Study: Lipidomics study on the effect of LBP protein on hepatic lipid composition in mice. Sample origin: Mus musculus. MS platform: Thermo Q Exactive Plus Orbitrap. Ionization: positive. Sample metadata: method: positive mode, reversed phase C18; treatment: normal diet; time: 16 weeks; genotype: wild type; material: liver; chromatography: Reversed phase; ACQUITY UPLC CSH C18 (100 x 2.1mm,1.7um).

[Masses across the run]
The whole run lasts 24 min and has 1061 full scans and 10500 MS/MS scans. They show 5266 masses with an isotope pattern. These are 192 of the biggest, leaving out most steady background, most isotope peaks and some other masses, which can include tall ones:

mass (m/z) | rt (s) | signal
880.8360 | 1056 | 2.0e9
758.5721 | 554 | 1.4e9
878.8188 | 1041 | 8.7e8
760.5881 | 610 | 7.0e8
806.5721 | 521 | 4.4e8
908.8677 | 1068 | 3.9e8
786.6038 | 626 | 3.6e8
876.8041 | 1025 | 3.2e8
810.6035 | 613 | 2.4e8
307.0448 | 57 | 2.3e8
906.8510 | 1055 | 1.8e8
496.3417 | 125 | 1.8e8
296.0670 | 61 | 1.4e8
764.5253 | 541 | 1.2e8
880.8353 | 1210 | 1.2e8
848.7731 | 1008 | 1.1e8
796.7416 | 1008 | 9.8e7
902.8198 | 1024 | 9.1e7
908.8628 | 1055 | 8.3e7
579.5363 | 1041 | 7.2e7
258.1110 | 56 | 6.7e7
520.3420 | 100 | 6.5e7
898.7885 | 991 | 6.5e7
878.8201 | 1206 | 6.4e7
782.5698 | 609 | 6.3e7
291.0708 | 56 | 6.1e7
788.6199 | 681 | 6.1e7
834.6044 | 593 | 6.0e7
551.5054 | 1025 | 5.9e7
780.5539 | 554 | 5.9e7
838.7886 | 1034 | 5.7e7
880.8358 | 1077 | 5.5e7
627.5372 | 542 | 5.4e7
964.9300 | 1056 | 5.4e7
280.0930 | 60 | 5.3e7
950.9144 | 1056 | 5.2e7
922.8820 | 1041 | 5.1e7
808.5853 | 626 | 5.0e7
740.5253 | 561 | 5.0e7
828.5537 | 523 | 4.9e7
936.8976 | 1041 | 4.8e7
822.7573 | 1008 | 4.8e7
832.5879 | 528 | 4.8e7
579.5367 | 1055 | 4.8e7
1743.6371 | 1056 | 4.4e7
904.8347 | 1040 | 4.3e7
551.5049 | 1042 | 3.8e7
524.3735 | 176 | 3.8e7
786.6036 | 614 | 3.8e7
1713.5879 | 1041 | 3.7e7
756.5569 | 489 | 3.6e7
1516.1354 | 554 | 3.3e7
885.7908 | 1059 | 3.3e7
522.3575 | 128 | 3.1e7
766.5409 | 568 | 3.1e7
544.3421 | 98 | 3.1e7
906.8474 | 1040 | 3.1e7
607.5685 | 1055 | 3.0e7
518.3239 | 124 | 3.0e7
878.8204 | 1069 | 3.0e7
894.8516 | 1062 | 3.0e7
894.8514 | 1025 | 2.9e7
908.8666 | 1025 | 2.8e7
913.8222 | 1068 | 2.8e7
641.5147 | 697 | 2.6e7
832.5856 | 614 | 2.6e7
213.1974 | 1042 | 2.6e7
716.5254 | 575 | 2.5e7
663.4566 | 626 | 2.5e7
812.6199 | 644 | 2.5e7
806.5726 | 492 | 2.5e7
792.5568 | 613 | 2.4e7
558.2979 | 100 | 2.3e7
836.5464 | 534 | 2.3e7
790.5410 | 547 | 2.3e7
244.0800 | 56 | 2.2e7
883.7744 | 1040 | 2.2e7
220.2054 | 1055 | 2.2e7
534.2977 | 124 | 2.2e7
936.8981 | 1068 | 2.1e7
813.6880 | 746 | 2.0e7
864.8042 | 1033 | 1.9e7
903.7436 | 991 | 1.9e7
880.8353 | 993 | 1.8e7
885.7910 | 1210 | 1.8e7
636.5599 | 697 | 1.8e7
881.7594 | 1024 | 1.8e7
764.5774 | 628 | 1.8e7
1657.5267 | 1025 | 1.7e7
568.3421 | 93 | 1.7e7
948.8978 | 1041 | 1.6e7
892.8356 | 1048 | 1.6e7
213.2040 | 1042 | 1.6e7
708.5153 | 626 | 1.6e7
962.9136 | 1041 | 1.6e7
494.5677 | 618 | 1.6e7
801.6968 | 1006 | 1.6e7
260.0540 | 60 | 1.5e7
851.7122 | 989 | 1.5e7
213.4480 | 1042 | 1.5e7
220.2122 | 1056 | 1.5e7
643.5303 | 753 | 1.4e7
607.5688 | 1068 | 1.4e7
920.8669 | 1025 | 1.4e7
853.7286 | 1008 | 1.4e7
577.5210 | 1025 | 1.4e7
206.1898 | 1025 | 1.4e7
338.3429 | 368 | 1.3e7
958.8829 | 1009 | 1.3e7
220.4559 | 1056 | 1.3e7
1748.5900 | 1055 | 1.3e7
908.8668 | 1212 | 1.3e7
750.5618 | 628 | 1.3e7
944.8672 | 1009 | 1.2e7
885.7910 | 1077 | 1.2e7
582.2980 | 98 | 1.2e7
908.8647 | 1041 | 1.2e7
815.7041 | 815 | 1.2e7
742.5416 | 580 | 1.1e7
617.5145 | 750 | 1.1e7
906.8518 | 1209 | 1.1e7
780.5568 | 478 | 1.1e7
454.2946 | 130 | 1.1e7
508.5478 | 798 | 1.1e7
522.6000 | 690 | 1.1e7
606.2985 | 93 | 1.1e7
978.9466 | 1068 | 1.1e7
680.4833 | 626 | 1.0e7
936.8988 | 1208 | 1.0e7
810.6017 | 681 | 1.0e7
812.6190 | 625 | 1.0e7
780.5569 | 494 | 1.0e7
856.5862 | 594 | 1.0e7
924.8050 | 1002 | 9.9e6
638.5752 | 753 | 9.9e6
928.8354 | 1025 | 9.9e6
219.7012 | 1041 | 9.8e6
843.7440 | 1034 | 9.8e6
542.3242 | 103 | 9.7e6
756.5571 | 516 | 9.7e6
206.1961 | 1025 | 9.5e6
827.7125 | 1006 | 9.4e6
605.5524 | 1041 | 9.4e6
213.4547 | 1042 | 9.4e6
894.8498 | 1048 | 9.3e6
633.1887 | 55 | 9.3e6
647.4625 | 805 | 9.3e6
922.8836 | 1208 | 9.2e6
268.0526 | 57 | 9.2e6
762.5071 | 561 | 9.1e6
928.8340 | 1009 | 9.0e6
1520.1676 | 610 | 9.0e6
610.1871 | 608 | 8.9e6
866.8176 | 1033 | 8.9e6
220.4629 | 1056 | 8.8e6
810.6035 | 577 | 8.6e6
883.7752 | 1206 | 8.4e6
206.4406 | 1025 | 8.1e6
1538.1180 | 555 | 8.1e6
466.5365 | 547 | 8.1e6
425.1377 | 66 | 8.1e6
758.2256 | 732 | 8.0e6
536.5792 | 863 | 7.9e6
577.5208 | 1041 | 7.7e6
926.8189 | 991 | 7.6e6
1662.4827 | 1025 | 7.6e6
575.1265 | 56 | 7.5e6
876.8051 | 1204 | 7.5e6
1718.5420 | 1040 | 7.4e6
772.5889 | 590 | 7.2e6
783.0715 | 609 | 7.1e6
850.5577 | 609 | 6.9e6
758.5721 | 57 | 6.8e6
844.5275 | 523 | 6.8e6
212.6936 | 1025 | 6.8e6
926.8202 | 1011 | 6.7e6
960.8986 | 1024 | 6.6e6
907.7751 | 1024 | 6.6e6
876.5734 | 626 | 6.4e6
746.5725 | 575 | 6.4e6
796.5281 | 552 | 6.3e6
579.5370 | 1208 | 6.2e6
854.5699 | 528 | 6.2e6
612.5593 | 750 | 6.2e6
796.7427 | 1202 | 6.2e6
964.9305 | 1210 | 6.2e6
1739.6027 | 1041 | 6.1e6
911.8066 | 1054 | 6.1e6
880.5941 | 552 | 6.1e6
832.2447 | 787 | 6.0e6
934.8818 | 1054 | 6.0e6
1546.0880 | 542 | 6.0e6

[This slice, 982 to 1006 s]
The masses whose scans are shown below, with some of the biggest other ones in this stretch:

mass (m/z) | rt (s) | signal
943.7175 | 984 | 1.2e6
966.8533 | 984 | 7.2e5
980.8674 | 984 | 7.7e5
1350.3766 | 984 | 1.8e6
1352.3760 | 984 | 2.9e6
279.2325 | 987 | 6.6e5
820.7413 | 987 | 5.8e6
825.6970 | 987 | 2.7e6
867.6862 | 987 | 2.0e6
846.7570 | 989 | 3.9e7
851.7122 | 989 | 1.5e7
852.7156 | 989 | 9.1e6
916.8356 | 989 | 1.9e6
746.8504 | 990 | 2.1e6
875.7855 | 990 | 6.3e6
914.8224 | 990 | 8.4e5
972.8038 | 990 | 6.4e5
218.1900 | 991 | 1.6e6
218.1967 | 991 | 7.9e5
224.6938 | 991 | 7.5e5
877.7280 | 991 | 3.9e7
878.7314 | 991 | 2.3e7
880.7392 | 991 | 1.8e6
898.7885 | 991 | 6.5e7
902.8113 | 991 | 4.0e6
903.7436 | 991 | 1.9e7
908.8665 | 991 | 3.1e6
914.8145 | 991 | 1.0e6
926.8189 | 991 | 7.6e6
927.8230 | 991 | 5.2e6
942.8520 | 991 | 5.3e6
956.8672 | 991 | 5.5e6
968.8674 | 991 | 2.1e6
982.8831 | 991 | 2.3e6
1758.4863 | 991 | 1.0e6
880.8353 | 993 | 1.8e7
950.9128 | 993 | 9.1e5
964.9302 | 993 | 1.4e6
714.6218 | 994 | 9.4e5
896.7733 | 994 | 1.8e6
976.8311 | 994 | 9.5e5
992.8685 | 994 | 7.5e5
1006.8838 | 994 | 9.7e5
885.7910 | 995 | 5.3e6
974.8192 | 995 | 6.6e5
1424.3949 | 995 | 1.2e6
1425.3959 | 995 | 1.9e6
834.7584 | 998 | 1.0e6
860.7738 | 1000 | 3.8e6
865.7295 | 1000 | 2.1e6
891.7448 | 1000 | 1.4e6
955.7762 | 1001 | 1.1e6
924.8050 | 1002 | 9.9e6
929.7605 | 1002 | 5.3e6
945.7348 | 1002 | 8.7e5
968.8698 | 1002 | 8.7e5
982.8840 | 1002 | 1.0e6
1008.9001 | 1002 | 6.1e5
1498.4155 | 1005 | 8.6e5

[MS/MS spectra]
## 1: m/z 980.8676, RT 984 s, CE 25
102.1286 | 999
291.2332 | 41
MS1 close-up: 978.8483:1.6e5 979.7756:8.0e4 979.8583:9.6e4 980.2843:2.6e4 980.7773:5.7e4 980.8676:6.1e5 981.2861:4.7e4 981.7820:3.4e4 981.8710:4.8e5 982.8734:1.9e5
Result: Ion formula probably C63H114NO6+.
Fragment ions:
- 291.2332 C19H31O2+

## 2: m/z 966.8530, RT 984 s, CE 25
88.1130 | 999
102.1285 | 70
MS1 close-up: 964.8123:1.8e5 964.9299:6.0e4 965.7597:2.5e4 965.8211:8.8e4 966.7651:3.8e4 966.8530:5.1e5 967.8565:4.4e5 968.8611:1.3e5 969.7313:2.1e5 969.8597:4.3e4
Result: Ion formula probably C62H112NO6+. A better scan would help confirm this.

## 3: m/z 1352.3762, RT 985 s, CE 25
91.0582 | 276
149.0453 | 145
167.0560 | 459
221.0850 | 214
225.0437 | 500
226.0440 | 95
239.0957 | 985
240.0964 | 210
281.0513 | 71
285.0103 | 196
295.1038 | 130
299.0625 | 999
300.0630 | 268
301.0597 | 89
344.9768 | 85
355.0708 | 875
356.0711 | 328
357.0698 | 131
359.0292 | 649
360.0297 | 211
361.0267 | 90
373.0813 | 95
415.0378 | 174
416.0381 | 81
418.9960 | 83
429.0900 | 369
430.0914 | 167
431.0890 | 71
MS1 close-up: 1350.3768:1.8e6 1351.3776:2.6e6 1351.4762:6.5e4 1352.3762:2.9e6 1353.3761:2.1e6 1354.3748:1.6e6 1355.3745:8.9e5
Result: Reads as siloxane background ion.

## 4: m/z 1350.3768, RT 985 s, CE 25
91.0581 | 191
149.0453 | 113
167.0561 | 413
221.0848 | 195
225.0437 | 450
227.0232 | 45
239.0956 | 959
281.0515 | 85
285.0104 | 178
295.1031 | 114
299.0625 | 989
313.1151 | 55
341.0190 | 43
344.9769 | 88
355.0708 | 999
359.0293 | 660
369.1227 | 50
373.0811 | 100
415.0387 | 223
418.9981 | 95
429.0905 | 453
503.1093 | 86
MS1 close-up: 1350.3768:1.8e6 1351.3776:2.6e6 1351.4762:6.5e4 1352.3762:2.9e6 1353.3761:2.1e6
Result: Reads as siloxane background ion.

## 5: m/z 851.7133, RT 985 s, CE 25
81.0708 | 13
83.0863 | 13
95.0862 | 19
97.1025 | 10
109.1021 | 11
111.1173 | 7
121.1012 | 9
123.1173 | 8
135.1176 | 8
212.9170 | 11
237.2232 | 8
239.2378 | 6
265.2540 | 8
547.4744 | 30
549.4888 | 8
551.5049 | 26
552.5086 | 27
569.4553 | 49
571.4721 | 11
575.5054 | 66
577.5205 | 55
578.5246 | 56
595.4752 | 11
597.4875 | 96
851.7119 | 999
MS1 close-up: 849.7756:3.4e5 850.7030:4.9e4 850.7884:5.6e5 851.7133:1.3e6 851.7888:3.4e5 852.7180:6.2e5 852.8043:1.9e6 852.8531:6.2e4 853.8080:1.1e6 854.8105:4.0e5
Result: By mass alone: 135.1176 C10H15+, 123.1173 C9H15+, 111.1173 C8H15+, 109.1021 C8H13+, 97.1025 C7H13+, 95.0862 C7H11+, 83.0863 C6H11+, 81.0708 C6H9+. No formula scored well. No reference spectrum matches.

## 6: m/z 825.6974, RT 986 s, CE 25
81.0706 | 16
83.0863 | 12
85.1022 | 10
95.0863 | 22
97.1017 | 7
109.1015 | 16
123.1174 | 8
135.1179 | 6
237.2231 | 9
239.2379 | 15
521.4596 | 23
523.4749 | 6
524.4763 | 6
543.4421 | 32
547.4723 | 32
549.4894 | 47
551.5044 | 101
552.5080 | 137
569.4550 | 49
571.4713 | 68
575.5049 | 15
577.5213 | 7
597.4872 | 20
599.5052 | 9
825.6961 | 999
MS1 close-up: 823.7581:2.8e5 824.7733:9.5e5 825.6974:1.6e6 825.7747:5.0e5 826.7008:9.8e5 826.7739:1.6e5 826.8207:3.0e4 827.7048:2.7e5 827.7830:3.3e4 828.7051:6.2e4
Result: By mass alone: 123.1174 C9H15+, 109.1015 C8H13+, 97.1017 C7H13+, 95.0863 C7H11+, 85.1022 C6H13+, 83.0863 C6H11+, 81.0706 C6H9+. No formula scored well. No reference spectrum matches.

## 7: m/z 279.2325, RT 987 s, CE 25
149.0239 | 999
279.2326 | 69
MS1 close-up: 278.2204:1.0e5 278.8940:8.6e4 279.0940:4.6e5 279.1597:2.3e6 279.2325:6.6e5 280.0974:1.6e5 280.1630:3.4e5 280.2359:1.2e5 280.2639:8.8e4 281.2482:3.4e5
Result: The ion is C18H31O2+. A better scan would help confirm this. Much of the strong signal is not assigned to this ion. The spectrum may be mixed.

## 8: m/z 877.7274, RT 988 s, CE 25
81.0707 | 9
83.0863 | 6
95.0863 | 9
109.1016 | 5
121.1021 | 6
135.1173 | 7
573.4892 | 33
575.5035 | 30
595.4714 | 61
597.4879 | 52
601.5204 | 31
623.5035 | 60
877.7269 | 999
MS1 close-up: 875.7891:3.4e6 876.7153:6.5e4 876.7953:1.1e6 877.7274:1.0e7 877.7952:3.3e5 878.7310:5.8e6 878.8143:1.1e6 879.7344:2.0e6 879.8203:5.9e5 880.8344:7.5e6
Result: By mass alone: 135.1173 C10H15+, 121.1021 C9H13+, 109.1016 C8H13+, 95.0863 C7H11+, 83.0863 C6H11+, 81.0707 C6H9+. No formula scored well. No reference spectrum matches.

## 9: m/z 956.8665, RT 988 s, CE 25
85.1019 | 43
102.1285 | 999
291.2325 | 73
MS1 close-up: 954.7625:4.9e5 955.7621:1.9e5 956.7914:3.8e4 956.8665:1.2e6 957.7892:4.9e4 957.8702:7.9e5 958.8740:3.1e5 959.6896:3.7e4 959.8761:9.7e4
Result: Ion formula probably C61H114NO6+.
Fragment ions:
- 85.1019 C6H13+

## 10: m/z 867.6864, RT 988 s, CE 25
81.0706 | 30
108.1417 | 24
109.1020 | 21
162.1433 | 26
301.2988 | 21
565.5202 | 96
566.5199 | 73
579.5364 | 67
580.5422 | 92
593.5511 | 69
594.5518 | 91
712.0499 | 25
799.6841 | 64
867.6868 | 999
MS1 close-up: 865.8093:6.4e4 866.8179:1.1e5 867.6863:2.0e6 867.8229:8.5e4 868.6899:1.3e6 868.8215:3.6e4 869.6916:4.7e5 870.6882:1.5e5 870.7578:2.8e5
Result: The ion is C53H96KO6+. This ion alone may not settle the call.

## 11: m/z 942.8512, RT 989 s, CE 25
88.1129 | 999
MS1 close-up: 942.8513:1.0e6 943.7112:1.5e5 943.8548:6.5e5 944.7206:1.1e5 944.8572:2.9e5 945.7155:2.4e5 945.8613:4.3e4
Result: Ion formula probably C60H112NO6+. A better scan would help confirm this.

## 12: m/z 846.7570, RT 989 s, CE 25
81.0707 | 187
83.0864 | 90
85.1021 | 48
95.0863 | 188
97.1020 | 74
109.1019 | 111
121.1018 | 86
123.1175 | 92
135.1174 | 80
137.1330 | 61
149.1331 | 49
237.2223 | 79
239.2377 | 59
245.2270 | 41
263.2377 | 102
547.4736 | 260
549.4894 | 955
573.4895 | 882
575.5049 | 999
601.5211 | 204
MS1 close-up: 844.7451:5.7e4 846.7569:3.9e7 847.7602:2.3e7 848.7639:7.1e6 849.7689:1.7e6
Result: Comes out with scan 10, and together they fit one molecule, C53H96O6, as [M+K]+ there and [M+NH4]+ here. Lipid: TG 50:3 (C53H96O6, [M+NH4]+). Only the total of carbons and double bonds is known.
Fragment ions:
- 81.0707 C6H9+
- 83.0864 C6H11+
- 85.1021 C6H13+
- 95.0863 C7H11+
- 97.1020 C7H13+
- 109.1019 C8H13+
- 121.1018 C9H13+
- 123.1175 C9H15+
- 135.1174 C10H15+
- 137.1330 C10H17+
- 149.1331 C11H17+

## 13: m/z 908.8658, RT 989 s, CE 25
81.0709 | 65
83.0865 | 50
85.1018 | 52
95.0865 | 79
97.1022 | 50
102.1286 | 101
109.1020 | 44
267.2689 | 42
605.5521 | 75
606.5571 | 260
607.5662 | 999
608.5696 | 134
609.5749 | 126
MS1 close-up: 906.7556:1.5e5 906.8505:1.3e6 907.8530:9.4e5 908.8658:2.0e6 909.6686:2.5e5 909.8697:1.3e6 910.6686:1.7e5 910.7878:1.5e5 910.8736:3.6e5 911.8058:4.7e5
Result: The ion is C57H114NO6+.

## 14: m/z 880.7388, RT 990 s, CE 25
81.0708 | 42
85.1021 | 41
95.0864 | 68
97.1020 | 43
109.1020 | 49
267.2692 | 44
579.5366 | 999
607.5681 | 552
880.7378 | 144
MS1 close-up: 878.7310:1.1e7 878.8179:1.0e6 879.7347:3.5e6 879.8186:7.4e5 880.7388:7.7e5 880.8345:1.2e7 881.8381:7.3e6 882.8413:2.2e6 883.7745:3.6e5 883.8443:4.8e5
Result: Ion formula probably C54H99NNaO6+. This ion alone may not settle the call. The spectrum may be mixed.
Fragment ions:
- 81.0708 C6H9+
- 85.1021 C6H13+
- 95.0864 C7H11+
- 97.1020 C7H13+
- 109.1020 C8H13+
- 579.5366 C35H72NaO4+
- 607.5681 C37H76NaO4+
- 880.7378 C54H99NNaO6+ precursor

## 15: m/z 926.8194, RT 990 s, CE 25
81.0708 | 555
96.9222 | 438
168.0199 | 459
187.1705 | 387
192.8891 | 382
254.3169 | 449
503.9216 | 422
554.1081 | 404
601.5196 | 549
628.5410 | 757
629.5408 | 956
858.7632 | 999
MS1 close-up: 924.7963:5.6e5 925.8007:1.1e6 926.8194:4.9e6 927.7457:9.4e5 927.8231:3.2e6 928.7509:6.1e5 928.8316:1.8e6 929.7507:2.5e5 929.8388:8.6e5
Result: Ion formula probably C59H108NO6+.

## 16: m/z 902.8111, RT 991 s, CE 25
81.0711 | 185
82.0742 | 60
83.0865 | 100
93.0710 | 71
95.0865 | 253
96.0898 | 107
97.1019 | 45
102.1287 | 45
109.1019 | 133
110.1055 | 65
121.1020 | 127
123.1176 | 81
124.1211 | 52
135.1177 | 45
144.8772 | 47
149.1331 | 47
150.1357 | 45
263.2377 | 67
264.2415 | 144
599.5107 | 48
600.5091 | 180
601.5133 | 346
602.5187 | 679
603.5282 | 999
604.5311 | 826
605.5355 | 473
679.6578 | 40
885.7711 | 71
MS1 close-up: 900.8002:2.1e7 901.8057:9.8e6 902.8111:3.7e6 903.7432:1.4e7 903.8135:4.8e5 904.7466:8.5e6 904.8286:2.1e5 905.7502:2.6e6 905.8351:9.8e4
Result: The ion is C57H106NO6+. Class: Glycerolipids. What was isolated is the M+2 isotope of that ion.

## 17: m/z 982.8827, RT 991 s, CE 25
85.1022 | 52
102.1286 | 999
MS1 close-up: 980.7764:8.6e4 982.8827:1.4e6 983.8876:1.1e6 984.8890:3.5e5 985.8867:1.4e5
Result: Ion formula probably C63H116NO6+. A better scan would help confirm this.
Fragment ions:
- 85.1022 C6H13+

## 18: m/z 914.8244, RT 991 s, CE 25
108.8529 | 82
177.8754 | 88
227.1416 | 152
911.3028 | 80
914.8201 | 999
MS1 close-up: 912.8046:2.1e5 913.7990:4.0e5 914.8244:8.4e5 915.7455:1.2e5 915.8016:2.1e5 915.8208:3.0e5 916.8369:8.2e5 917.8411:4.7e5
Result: Ion formula probably C58H108NO6+. A better scan would help confirm this.

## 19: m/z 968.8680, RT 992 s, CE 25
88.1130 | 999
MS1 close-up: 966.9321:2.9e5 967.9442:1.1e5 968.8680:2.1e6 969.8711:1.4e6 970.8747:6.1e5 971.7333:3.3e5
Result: Ion formula probably C62H114NO6+. Class: Glycerolipids.

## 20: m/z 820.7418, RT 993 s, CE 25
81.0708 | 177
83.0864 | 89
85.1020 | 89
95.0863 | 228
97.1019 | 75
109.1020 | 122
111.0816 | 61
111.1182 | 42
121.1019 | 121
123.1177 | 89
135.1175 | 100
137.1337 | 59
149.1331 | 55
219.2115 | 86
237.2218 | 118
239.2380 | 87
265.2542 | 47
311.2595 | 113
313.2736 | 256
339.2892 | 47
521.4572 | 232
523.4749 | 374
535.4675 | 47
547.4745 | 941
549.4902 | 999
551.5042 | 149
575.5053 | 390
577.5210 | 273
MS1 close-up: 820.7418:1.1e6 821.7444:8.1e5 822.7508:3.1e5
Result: [M+NH4]+ of TG 48:2, C51H94O6 (rule-based lipid annotation).
Fragment ions:
- 81.0708 C6H9+
- 83.0864 C6H11+
- 85.1020 C6H13+
- 95.0863 C7H11+
- 97.1019 C7H13+
- 109.1020 C8H13+
- 111.0816 C7H11O+
- 111.1182 C8H15+
- 121.1019 C9H13+
- 123.1177 C9H15+
- 135.1175 C10H15+
- 137.1337 C10H17+
- 149.1331 C11H17+
- 239.2380 C16H31O+
- 265.2542 C18H33O+
- 311.2595 C19H35O3+
- 523.4749 C33H63O4+
- 547.4745 C35H63O4+
- 549.4902 C35H65O4+

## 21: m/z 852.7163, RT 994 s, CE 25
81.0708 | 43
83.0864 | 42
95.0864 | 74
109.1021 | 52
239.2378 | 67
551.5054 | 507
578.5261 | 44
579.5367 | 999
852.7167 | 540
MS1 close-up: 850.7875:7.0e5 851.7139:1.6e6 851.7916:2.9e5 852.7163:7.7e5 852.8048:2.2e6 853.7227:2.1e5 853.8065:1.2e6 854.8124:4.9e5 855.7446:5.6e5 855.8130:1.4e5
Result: Ion formula probably C53H96NaO6+. The spectrum may be mixed.

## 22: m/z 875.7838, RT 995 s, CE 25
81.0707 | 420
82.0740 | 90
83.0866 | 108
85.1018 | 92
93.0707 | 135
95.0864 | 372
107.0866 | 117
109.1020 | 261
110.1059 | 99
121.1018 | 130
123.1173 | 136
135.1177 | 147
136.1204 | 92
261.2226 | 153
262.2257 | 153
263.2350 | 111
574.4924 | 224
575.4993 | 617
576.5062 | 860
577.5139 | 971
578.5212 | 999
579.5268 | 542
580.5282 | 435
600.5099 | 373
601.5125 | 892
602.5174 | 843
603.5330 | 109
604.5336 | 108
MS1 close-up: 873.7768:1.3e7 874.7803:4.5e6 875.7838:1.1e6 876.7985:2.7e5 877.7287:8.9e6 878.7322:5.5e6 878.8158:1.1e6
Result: Ion formula probably C54H103N2O6+.
Possible structures for C54H99NO6 [M+NH4]+ (probability):
- CCCCCC=CCC=CCCCCCCCC(=O)OC(COC(=O)CCCCCCCC=CCCCCCCCN)COC(=O)CCCCCCCCCCCCCCC (in silico), p=0.07
- CCCCCC=CCC=CCCCCCCCC(=O)OCC(COC(=O)CCCCCCCC=CCCCCCCCN)OC(=O)CCCCCCCCCCCCCCC (in silico), p=0.04
- something else, p=0.89
Fragment ions:
- 81.0707 C6H9+
- 83.0866 C6H11+
- 85.1018 C6H13+
- 93.0707 C7H9+
- 95.0864 C7H11+
- 107.0866 C8H11+
- 109.1020 C8H13+
- 121.1018 C9H13+
- 123.1173 C9H15+
- 135.1177 C10H15+
- 261.2226 C18H29O+
- 263.2350 C13H31N2O3+
- 578.5212 C36H68NO4+
- 601.5125 C38H67NO4+•
- 602.5174 C38H68NO4+
- 604.5336 C38H70NO4+

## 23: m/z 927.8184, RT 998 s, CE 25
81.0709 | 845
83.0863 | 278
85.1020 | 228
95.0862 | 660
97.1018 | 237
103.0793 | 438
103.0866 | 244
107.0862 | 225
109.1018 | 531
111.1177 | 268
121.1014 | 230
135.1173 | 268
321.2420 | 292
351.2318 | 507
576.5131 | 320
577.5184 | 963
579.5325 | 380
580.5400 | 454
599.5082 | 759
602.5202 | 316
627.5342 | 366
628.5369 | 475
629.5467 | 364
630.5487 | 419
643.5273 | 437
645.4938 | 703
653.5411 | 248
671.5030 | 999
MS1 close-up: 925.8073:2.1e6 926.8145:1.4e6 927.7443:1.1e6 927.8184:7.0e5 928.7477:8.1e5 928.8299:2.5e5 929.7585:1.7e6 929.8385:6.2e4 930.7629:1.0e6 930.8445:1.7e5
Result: Ion formula probably C58H107N2O6+. This ion alone may not settle the call. The spectrum may be mixed.
Fragment ions:
- 81.0709 C6H9+
- 83.0863 C6H11+
- 85.1020 C6H13+
- 95.0862 C7H11+
- 97.1018 C7H13+
- 103.0866 C4H11N2O+
- 107.0862 C8H11+
- 109.1018 C8H13+
- 111.1177 C8H15+
- 121.1014 C9H13+
- 135.1173 C10H15+
- 321.2420 C15H33N2O5+
- 351.2318 C19H31N2O4+
- 577.5184 C32H69N2O6+
- 599.5082 C39H67O4+
- 602.5202 C38H68NO4+
- 627.5342 C36H71N2O6+
- 628.5369 C40H70NO4+
- 630.5487 C40H72NO4+
- 653.5411 C42H71NO4+•

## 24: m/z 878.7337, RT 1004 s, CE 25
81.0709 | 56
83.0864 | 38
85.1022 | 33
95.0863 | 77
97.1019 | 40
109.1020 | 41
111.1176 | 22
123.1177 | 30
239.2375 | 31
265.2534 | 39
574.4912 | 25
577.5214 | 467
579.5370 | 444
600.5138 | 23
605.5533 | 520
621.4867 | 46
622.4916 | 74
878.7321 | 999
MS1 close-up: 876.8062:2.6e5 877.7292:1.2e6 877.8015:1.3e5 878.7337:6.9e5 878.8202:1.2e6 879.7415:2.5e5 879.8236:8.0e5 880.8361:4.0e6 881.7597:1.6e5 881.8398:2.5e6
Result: Ion formula probably C55H98NaO6+. The spectrum may be mixed.

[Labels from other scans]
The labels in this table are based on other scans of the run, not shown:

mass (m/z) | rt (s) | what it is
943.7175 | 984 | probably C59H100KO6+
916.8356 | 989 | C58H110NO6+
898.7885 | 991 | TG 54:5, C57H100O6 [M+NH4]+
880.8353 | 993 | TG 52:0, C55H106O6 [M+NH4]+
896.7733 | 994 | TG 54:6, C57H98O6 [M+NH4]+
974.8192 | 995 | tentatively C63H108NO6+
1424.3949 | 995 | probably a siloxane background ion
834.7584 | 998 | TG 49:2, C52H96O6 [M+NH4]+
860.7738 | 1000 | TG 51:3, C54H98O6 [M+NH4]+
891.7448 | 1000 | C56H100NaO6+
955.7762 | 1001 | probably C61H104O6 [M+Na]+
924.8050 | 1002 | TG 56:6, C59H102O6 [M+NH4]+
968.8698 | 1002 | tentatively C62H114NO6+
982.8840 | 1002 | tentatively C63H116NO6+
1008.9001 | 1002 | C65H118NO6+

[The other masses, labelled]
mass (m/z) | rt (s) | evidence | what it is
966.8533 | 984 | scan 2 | tentatively C62H112NO6+
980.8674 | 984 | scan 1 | tentatively C63H114NO6+
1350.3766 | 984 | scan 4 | probably a siloxane background ion
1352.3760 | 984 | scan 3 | probably a siloxane background ion
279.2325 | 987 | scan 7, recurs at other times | probably C18H31O2+ (the spectrum may be mixed) (perhaps background, or a peak's tail)
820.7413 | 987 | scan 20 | TG 48:2, C51H94O6 [M+NH4]+
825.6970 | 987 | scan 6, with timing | probably [M+Na]+ of the molecule that gives 820.7413 (TG 48:2)
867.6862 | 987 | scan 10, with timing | probably [M+K]+ of the molecule that gives 846.7570 (TG 50:3)
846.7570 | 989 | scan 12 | TG 50:3, C53H96O6 [M+NH4]+
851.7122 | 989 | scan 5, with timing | probably [M+Na]+ of the molecule that gives 846.7570 (TG 50:3)
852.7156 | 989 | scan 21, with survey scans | probably an isotope peak of 851.7122
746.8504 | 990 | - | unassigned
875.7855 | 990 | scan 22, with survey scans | probably an isotope peak of 872.7733, and not the ion that its scan alone suggests
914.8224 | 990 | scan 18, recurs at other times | tentatively C58H108NO6+ (perhaps background, or a peak's tail)
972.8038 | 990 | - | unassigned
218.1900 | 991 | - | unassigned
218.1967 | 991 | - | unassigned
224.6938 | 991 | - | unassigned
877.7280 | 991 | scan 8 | unassigned
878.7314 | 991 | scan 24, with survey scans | probably an isotope peak of 877.7280
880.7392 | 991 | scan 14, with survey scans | probably an isotope peak of 877.7280, and not the ion that its scan alone suggests
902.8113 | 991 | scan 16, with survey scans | probably an isotope peak of 900.8003
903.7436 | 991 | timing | probably [M+Na]+ of the molecule that gives 898.7885 (TG 54:5)
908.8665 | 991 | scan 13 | probably C57H114NO6+
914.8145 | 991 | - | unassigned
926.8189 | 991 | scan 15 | tentatively C59H108NO6+
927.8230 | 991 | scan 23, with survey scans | probably an isotope peak of 926.8189, and not the ion that its scan alone suggests
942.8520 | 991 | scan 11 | tentatively C60H112NO6+
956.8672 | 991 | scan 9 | tentatively C61H114NO6+
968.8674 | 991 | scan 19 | tentatively C62H114NO6+
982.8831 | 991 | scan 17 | tentatively C63H116NO6+
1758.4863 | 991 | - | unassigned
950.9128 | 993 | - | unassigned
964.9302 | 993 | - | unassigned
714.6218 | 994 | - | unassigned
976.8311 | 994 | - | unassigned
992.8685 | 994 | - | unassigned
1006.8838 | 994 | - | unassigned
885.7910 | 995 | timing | probably [M+Na]+ of the molecule that gives 880.8353 (TG 52:0)
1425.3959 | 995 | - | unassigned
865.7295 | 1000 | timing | probably [M+Na]+ of the molecule that gives 860.7738 (TG 51:3)
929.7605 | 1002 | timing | probably [M+Na]+ of the molecule that gives 924.8050 (TG 56:6)
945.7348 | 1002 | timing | probably [M+K]+ of the molecule that gives 924.8050 (TG 56:6)
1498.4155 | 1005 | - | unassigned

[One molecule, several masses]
- At 987 s, 2 masses probably come from one molecule, TG 48:2 (C51H94O6): 820.7413 [M+NH4]+ and 825.6970 [M+Na]+.
- At 989 s, 3 masses probably come from one molecule, TG 50:3 (C53H96O6): 846.7570 [M+NH4]+, 851.7122 [M+Na]+ and 867.6862 [M+K]+.
- At 991 s, 2 masses probably come from one molecule, TG 54:5 (C57H100O6): 898.7885 [M+NH4]+ and 903.7436 [M+Na]+.
- At 993 s, 2 masses probably come from one molecule, TG 52:0 (C55H106O6): 880.8353 [M+NH4]+ and 885.7910 [M+Na]+.
- At 1000 s, 2 masses probably come from one molecule, TG 51:3 (C54H98O6): 860.7738 [M+NH4]+ and 865.7295 [M+Na]+.
- At 1002 s, 3 masses probably come from one molecule, TG 56:6 (C59H102O6): 924.8050 [M+NH4]+, 929.7605 [M+Na]+ and 945.7348 [M+K]+.